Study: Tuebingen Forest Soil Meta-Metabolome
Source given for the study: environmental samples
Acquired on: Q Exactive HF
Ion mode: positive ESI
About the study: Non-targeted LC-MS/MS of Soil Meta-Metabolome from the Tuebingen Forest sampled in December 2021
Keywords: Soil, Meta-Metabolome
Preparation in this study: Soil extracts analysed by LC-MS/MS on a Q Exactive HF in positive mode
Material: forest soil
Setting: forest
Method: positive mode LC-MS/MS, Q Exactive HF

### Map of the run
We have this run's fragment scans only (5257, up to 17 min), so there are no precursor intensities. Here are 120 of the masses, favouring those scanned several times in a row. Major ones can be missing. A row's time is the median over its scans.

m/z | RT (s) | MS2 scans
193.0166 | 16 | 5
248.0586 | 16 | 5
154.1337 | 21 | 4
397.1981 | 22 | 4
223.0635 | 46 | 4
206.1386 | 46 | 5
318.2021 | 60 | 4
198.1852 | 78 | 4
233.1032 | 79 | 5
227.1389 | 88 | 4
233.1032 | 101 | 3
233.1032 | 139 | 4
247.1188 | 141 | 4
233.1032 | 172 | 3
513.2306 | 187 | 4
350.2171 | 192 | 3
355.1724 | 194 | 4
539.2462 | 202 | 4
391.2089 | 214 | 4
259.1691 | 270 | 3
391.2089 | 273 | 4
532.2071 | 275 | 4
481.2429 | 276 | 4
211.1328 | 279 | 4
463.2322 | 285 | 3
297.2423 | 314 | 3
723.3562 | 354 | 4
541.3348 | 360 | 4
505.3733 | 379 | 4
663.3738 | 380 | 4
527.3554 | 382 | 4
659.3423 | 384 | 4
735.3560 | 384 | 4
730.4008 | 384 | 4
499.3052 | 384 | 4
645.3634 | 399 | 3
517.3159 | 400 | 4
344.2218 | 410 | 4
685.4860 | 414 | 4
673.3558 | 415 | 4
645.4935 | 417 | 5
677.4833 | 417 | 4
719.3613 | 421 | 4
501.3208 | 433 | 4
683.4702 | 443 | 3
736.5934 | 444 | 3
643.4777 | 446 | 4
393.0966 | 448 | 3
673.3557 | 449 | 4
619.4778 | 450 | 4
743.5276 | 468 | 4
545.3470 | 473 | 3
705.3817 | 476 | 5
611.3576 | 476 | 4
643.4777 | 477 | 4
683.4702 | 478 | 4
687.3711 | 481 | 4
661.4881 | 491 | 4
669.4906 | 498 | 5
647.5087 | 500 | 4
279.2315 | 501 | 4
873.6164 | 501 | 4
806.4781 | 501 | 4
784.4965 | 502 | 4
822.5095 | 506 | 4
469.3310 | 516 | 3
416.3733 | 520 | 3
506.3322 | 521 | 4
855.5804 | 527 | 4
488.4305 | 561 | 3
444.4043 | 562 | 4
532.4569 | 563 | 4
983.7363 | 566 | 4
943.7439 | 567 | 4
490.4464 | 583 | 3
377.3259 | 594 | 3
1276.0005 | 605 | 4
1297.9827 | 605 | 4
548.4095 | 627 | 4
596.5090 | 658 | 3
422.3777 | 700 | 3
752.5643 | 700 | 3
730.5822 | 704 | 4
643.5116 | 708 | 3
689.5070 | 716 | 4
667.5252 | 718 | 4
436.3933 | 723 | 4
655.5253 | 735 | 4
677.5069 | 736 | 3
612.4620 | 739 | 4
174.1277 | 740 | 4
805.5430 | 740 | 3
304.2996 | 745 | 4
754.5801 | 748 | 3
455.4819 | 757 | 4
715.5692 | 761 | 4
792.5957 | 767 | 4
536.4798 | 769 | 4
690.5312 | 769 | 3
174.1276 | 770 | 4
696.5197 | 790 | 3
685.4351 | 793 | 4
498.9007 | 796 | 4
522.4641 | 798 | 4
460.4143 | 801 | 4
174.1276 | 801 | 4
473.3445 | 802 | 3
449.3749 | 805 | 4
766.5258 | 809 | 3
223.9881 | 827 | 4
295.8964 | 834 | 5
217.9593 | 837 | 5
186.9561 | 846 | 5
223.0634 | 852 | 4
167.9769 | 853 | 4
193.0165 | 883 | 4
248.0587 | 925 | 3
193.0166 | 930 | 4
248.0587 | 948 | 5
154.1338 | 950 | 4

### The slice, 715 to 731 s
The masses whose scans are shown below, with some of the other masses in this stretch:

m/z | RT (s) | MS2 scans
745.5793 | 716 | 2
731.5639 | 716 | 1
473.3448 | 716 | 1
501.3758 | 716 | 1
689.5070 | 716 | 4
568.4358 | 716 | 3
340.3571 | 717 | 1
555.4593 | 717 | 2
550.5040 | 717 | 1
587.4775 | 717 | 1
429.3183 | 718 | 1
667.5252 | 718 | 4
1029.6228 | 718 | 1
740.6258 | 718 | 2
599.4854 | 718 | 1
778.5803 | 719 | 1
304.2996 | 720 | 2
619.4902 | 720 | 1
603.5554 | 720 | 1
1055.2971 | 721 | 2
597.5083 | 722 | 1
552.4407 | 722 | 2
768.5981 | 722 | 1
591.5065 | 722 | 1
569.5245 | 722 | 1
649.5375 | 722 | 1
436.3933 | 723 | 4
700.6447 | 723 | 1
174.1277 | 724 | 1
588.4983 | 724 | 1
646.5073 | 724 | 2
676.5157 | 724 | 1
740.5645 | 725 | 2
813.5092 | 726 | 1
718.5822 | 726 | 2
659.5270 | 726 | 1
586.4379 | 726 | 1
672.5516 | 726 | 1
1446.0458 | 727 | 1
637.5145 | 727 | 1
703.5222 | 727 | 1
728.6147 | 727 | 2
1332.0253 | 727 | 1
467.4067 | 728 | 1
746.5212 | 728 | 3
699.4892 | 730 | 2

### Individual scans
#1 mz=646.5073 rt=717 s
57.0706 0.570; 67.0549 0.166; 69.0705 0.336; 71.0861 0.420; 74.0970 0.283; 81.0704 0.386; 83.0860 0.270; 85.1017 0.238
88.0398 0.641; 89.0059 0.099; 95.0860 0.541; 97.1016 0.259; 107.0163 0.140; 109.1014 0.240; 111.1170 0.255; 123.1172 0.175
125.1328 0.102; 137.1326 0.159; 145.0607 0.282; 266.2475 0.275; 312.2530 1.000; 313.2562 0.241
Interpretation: Best ion formula, uncertain: C36H72NO6S+. (p = 0.75).
Assigned peaks:
- m/z 57.0706 C4H9+
- m/z 67.0549 C5H7+
- m/z 69.0705 C5H9+
- m/z 71.0861 C5H11+
- m/z 81.0704 C6H9+
- m/z 83.0860 C6H11+
- m/z 85.1017 C6H13+
- m/z 89.0059 C3H5OS+
- m/z 95.0860 C7H11+
- m/z 97.1016 C7H13+
- m/z 107.0163 C3H7O2S+
- m/z 109.1014 C8H13+
- m/z 111.1170 C8H15+
- m/z 125.1328 C9H17+
- m/z 137.1326 C10H17+
- m/z 266.2475 C17H32NO+
- m/z 312.2530 C18H34NO3+

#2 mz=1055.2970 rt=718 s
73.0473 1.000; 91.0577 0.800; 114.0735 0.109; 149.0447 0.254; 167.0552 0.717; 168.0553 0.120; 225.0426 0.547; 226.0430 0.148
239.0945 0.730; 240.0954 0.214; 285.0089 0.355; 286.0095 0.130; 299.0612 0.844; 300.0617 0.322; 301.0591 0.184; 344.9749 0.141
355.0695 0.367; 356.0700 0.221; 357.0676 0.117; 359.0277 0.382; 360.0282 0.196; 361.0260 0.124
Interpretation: Likely siloxane background ion. (p = 0.95)

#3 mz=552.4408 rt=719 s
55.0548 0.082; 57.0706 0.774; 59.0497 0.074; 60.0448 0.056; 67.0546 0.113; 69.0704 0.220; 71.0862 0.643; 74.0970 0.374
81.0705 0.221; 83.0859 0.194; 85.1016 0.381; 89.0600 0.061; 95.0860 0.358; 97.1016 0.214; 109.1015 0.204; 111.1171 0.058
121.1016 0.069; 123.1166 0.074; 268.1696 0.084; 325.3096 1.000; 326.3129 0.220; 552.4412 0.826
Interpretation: Best ion formula, uncertain: C36H58NO3+. (p = 0.65).
Assigned peaks:
- m/z 55.0548 C4H7+
- m/z 57.0706 C4H9+
- m/z 59.0497 C3H7O+
- m/z 60.0448 C2H6NO+
- m/z 67.0546 C5H7+
- m/z 69.0704 C5H9+
- m/z 71.0862 C5H11+
- m/z 74.0970 C4H12N+
- m/z 81.0705 C6H9+
- m/z 83.0859 C6H11+
- m/z 85.1016 C6H13+
- m/z 95.0860 C7H11+
- m/z 97.1016 C7H13+
- m/z 109.1015 C8H13+
- m/z 111.1171 C8H15+
- m/z 268.1696 C18H22NO+
- m/z 325.3096 C21H41O2+
- m/z 552.4412 precursor

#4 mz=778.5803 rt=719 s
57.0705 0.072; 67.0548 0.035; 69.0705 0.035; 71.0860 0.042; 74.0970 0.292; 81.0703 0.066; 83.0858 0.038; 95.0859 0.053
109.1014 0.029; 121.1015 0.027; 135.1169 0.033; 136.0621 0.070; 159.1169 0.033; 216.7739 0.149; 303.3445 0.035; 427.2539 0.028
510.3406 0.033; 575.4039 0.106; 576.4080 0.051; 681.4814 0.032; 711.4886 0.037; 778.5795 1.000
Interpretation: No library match. No formula scored well. Fragments with one fitting formula: 136.0621 C5H6N5+, 109.1014 C8H13+, 95.0859 C7H11+, 83.0858 C6H11+, 81.0703 C6H9+, 71.0860 C5H11+. Commonly read as 136.0621 (protonated adenine), though other structures fit.

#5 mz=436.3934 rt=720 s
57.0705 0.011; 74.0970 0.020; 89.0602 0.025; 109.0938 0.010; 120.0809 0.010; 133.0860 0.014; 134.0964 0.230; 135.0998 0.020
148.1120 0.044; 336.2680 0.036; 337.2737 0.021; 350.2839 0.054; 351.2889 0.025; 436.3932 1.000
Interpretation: Best ion formula, uncertain: C31H50N+. This ion alone may not settle the call. (p = 0.66).
Assigned peaks:
- m/z 57.0705 C4H9+
- m/z 74.0970 C4H12N+
- m/z 120.0809 C8H10N+
- m/z 134.0964 C9H12N+
- m/z 148.1120 C10H14N+
- m/z 336.2680 C24H34N+
- m/z 350.2839 C25H36N+ (loss of C6H14)
- m/z 436.3932 precursor

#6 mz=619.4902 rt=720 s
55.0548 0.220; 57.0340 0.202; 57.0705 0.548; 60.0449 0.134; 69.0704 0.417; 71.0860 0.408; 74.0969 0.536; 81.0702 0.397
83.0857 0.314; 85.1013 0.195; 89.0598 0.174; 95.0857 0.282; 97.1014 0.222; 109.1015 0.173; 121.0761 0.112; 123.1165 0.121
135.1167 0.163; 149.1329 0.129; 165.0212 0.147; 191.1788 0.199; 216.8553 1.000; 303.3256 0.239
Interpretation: Likely formula C36H68O6 ([M+Na]+, ion C36H68NaO6+). This scan alone may not settle the call. (p = 0.86).
Assigned peaks:
- m/z 55.0548 C4H7+
- m/z 57.0340 C3H5O+
- m/z 57.0705 C4H9+
- m/z 69.0704 C5H9+
- m/z 71.0860 C5H11+
- m/z 81.0702 C6H9+
- m/z 83.0857 C6H11+
- m/z 85.1013 C6H13+
- m/z 95.0857 C7H11+
- m/z 97.1014 C7H13+
- m/z 109.1015 C8H13+
- m/z 149.1329 C11H17+
- m/z 191.1788 C14H23+

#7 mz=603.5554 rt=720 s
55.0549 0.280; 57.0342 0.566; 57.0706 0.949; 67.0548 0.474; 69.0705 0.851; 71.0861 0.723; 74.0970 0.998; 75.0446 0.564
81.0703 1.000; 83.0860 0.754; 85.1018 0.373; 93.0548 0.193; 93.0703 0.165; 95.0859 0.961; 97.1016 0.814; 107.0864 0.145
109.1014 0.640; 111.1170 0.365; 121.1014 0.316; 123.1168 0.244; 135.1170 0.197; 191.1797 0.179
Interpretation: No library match. No formula scored well. Fragments with one fitting formula: 111.1170 C8H15+, 109.1014 C8H13+, 97.1016 C7H13+, 95.0859 C7H11+, 93.0703 C7H9+, 93.0548 C3H9O3+, 83.0860 C6H11+, 81.0703 C6H9+.

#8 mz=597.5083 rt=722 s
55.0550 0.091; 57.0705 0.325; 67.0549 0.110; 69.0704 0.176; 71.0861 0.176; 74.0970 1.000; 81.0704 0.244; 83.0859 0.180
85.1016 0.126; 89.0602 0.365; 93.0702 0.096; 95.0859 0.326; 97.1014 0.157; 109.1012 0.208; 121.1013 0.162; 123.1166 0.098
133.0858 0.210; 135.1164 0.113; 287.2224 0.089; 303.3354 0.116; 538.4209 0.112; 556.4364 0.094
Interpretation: Comes out with scan 6, and the two masses fit one molecule, C36H68O6, as [M+Na]+ there and [M+H]+ here. That would make the ion C36H69O6+.
Assigned peaks:
- m/z 55.0550 C4H7+
- m/z 57.0705 C4H9+
- m/z 67.0549 C5H7+
- m/z 69.0704 C5H9+
- m/z 71.0861 C5H11+
- m/z 81.0704 C6H9+
- m/z 83.0859 C6H11+
- m/z 85.1016 C6H13+
- m/z 93.0702 C7H9+
- m/z 95.0859 C7H11+
- m/z 97.1014 C7H13+
- m/z 109.1012 C8H13+
- m/z 287.2224 C16H31O4+

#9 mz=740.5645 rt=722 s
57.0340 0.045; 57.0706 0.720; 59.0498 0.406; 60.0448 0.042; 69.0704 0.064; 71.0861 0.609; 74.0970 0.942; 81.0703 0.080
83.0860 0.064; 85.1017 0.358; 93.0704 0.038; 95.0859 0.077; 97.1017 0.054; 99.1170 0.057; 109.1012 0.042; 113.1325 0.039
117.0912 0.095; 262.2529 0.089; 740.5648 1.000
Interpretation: Probably HexCer 34:0;O3, C40H79NO9, as [M+Na]+. This ion alone may not settle the call. (p = 0.88).
Assigned peaks:
- m/z 57.0340 C3H5O+
- m/z 57.0706 C4H9+
- m/z 59.0498 C3H7O+
- m/z 60.0448 C2H6NO+
- m/z 69.0704 C5H9+
- m/z 71.0861 C5H11+
- m/z 74.0970 C4H12N+
- m/z 81.0703 C6H9+
- m/z 83.0860 C6H11+
- m/z 85.1017 C6H13+
- m/z 93.0704 C7H9+
- m/z 95.0859 C7H11+
- m/z 97.1017 C7H13+
- m/z 99.1170 C7H15+
- m/z 109.1012 C8H13+
- m/z 113.1325 C8H17+
- m/z 117.0912 C6H13O2+
- m/z 262.2529 C18H32N+
- m/z 740.5648 precursor

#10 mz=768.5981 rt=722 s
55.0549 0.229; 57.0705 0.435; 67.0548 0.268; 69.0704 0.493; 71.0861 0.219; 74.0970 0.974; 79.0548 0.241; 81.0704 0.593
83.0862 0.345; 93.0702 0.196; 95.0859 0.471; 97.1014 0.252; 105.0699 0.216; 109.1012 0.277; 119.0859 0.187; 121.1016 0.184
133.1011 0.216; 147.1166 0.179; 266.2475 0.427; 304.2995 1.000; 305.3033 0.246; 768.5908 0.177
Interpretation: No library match. No formula scored well. Fragments with one fitting formula: 119.0859 C9H11+, 109.1012 C8H13+, 105.0699 C8H9+, 97.1014 C7H13+, 95.0859 C7H11+, 93.0702 C7H9+, 81.0704 C6H9+, 69.0704 C5H9+.

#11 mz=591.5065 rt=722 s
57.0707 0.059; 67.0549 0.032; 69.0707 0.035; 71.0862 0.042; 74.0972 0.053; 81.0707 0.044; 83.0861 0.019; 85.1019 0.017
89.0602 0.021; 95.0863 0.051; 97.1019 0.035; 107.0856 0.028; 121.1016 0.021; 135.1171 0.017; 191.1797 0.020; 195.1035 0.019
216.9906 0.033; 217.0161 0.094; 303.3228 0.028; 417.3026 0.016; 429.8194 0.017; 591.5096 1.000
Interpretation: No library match. No formula scored well. Fragments with one fitting formula: 107.0856 C8H11+, 89.0602 C4H9O2+. Commonly read as 89.0602 (polyethylene glycol unit), though other structures fit.

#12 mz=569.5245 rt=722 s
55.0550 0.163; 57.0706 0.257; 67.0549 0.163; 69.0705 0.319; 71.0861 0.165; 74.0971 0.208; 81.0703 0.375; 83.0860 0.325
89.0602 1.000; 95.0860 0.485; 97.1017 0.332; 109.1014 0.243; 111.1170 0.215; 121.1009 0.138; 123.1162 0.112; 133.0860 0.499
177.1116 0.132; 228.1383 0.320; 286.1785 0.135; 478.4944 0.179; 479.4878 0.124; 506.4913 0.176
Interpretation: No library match. No formula scored well. Fragments with one fitting formula: 111.1170 C8H15+, 109.1014 C8H13+, 97.1017 C7H13+, 95.0860 C7H11+, 89.0602 C4H9O2+, 83.0860 C6H11+, 81.0703 C6H9+. Commonly read as 89.0602 (polyethylene glycol unit), though other structures fit.

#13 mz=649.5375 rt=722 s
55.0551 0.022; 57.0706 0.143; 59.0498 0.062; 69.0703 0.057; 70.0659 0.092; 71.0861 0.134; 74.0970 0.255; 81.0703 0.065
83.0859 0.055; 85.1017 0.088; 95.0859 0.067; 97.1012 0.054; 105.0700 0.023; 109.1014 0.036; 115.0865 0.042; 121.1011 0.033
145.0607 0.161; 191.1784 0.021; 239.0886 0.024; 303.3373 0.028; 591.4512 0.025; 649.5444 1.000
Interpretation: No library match. No formula scored well. Fragments with one fitting formula: 145.0607 C5H9N2O3+, 115.0865 C5H11N2O+, 109.1014 C8H13+, 105.0700 C8H9+, 97.1012 C7H13+, 95.0859 C7H11+, 85.1017 C6H13+, 83.0859 C6H11+, 81.0703 C6H9+, 69.0703 C5H9+.

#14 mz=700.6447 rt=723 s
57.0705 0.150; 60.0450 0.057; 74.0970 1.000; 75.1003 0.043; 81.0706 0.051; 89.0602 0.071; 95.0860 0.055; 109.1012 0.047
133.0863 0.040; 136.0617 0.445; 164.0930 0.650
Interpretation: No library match. No formula scored well. Fragments with one fitting formula: 164.0930 C7H10N5+, 136.0617 C5H6N5+, 95.0860 C7H11+, 89.0602 C4H9O2+, 74.0970 C4H12N+. Commonly read as 136.0617 (protonated adenine), though other structures fit.

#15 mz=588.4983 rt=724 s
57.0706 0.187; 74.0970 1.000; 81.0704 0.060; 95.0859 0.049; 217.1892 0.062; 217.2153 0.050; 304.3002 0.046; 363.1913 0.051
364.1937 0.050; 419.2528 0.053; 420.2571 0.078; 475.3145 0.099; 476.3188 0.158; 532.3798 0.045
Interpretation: Best ion formula, uncertain: C37H66NO4+. (p = 0.83).
Assigned peaks:
- m/z 57.0706 C4H9+
- m/z 74.0970 C4H12N+
- m/z 81.0704 C6H9+
- m/z 95.0859 C7H11+
- m/z 304.3002 C21H38N+

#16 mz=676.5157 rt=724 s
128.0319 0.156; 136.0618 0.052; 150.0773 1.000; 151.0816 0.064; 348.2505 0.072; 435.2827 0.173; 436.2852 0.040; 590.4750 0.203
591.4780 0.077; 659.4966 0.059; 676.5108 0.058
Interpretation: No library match. No formula scored well. Fragments with one fitting formula: 150.0773 C6H8N5+, 136.0618 C5H6N5+.

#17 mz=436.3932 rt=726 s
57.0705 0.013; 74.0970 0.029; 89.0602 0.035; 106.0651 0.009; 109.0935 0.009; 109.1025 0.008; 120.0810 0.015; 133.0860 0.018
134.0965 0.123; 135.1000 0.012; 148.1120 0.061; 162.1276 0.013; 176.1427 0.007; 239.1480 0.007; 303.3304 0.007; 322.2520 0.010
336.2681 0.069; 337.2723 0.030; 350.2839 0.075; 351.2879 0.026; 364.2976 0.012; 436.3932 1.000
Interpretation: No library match. No formula scored well. Fragments with one fitting formula: 162.1276 C11H16N+, 148.1120 C10H14N+, 134.0965 C9H12N+, 120.0810 C8H10N+, 106.0651 C7H8N+, 89.0602 C4H9O2+. Commonly read as 89.0602 (polyethylene glycol unit), though other structures fit.

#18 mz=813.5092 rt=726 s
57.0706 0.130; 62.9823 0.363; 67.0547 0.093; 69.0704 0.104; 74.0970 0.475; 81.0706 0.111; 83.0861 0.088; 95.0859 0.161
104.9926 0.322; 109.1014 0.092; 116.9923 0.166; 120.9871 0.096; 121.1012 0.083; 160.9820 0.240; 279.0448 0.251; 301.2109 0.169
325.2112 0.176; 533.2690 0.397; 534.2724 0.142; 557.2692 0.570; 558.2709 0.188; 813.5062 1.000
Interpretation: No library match. No formula scored well. Fragments with one fitting formula: 109.1014 C8H13+, 95.0859 C7H11+, 67.0547 C5H7+.

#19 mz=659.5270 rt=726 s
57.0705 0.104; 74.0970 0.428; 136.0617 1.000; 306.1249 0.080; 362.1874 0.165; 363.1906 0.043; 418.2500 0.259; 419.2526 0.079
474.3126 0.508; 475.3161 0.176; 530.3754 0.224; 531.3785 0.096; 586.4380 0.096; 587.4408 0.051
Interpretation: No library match. No formula scored well. Fragments with one fitting formula: 136.0617 C5H6N5+, 74.0970 C4H12N+. Commonly read as 136.0617 (protonated adenine), though other structures fit.

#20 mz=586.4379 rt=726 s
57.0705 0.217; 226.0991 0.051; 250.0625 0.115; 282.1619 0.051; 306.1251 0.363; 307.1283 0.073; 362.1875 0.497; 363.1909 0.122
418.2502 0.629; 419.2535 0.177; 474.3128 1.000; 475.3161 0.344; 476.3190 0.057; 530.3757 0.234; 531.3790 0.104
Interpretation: Likely formula C36H60NO3P ([M+H]+, ion C36H61NO3P+). (p = 0.83). Likely class: Benzene and substituted derivatives.
Candidates for C36H60NO3P [M+H]+, with the chance of each:
- CCCCN(CCCC)P(=O)(Oc1ccc(C(C)(C)C)cc1C(C)(C)C)Oc1ccc(C(C)(C)C)cc1C(C)(C)C (in silico): 11%
- CC(C)(C)c1cc(C(C)(C)C)c(OP(N)(=O)Oc2c(C(C)(C)C)cc(C(C)(C)C)cc2C(C)(C)C)c(C(C)(C)C)c1 (in silico): 3%
- other: 86%
Assigned peaks:
- m/z 57.0705 C4H9+
- m/z 250.0625 C12H13NO3P+
- m/z 306.1251 C16H21NO3P+
- m/z 362.1875 C20H29NO3P+
- m/z 418.2502 C24H37NO3P+
- m/z 474.3128 C28H45NO3P+
- m/z 530.3757 C32H53NO3P+ (loss of C4H8)

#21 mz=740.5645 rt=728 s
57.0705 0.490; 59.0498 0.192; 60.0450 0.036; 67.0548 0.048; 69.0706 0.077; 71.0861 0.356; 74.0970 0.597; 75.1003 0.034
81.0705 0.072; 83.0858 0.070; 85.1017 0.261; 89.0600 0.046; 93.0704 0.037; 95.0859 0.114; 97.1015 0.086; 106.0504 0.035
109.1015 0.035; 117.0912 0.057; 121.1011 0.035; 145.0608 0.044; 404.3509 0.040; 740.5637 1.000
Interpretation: Probably HexCer 34:0;O3, C40H79NO9, as [M+Na]+. This ion alone may not settle the call. (p = 0.70).
Assigned peaks:
- m/z 57.0705 C4H9+
- m/z 59.0498 C3H7O+
- m/z 60.0450 C2H6NO+
- m/z 67.0548 C5H7+
- m/z 69.0706 C5H9+
- m/z 71.0861 C5H11+
- m/z 74.0970 C4H12N+
- m/z 81.0705 C6H9+
- m/z 83.0858 C6H11+
- m/z 85.1017 C6H13+
- m/z 93.0704 C7H9+
- m/z 95.0859 C7H11+
- m/z 97.1015 C7H13+
- m/z 106.0504 C3H8NO3+
- m/z 109.1015 C8H13+
- m/z 117.0912 C6H13O2+
- m/z 404.3509 C24H47NNaO2+
- m/z 740.5637 precursor

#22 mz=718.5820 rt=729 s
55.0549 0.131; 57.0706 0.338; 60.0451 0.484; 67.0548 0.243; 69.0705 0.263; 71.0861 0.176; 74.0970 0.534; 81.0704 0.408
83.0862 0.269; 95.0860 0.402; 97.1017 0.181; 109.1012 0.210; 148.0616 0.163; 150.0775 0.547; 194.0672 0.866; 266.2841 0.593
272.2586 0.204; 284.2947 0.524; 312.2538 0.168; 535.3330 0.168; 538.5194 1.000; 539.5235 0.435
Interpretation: Elutes with scan 9, and together they fit one molecule, C40H79NO9, as [M+Na]+ there and [M+H]+ here. Probably HexCer 34:0;O3, C40H79NO9, as [M+H]+. (p = 0.75).
Assigned peaks:
- m/z 55.0549 C4H7+
- m/z 57.0706 C4H9+
- m/z 60.0451 C2H6NO+
- m/z 67.0548 C5H7+
- m/z 69.0705 C5H9+
- m/z 71.0861 C5H11+
- m/z 74.0970 C4H12N+
- m/z 81.0704 C6H9+
- m/z 83.0862 C6H11+
- m/z 95.0860 C7H11+
- m/z 97.1017 C7H13+
- m/z 109.1012 C8H13+
- m/z 148.0616 C5H10NO4+
- m/z 266.2841 C18H36N+
- m/z 272.2586 C16H34NO2+
- m/z 284.2947 C18H38NO+
- m/z 312.2538 C18H34NO3+
- m/z 538.5194 C34H68NO3+

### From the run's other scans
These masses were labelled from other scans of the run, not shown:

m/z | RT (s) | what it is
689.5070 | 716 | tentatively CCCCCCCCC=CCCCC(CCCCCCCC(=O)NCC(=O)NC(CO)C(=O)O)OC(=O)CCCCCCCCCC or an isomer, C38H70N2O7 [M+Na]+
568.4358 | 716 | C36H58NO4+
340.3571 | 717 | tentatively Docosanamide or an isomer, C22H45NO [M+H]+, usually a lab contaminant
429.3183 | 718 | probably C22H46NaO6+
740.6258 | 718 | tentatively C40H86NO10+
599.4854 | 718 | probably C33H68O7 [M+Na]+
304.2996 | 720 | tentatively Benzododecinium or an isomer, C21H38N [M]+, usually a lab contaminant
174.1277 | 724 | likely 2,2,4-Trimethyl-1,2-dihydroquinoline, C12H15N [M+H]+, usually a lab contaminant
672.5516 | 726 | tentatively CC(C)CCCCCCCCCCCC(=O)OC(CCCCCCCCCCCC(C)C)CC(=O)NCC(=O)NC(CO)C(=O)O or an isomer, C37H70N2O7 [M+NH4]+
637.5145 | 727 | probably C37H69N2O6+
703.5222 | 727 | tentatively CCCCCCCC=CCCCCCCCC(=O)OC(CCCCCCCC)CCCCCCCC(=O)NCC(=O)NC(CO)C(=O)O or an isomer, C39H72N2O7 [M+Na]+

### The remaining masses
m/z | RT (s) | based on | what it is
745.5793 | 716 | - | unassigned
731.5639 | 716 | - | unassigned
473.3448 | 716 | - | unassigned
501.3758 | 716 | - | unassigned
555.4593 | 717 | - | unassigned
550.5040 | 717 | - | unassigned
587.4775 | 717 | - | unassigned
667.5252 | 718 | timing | probably [M+H]+ of the molecule that gives 689.5070 (C38H70N2O7)
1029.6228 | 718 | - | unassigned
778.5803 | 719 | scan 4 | unassigned
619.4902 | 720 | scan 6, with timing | probably [M+Na]+ of the molecule that gives 597.5083 (C36H68O6)
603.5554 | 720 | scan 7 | unassigned
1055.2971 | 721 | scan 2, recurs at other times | probably a siloxane background ion (perhaps background, or a peak's tail)
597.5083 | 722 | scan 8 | probably C36H68O6 [M+H]+
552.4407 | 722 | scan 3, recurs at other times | tentatively C36H58NO3+ (perhaps background, or a peak's tail)
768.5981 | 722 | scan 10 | unassigned
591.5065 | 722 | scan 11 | unassigned
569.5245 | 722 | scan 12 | unassigned
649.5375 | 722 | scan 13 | unassigned
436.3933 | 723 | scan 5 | tentatively C31H50N+
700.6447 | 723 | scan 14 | unassigned
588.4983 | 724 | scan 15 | tentatively C37H66NO4+
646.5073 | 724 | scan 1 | tentatively C36H72NO6S+
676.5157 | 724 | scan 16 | unassigned
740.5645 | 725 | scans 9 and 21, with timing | probably [M+Na]+ of the molecule that gives 718.5822 (likely HexCer 34:0;O3)
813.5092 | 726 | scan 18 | unassigned
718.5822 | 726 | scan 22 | likely HexCer 34:0;O3, C40H79NO9 [M+H]+
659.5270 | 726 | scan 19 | unassigned
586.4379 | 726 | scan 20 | probably C36H60NO3P [M+H]+
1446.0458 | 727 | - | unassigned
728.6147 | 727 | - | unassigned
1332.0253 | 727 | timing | probably [2M+Na]+ of the molecule that gives 672.5516 (C37H70N2O7)
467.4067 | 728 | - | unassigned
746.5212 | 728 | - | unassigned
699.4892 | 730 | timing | probably [M+2Na-H]+ of the molecule that gives 672.5516 (C37H70N2O7)

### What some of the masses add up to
- At 716 s, 2 masses probably come from one molecule, tentatively CCCCCCCCC=CCCCC(CCCCCCCC(=O)NCC(=O)NC(CO)C(=O)O)OC(=O)CCCCCCCCCC or an isomer (C38H70N2O7): 689.5070 [M+Na]+ and 667.5252 [M+H]+.
- At 722 s, 2 masses probably come from one molecule, C36H68O6: 597.5083 [M+H]+ and 619.4902 [M+Na]+.
- At 726 s, 2 masses probably come from one molecule, likely HexCer 34:0;O3 (C40H79NO9): 718.5822 [M+H]+ and 740.5645 [M+Na]+.
- At 726 s, 3 masses probably come from one molecule, tentatively CC(C)CCCCCCCCCCCC(=O)OC(CCCCCCCCCCCC(C)C)CC(=O)NCC(=O)NC(CO)C(=O)O or an isomer (C37H70N2O7): 672.5516 [M+NH4]+, 699.4892 [M+2Na-H]+ and 1332.0253 [2M+Na]+.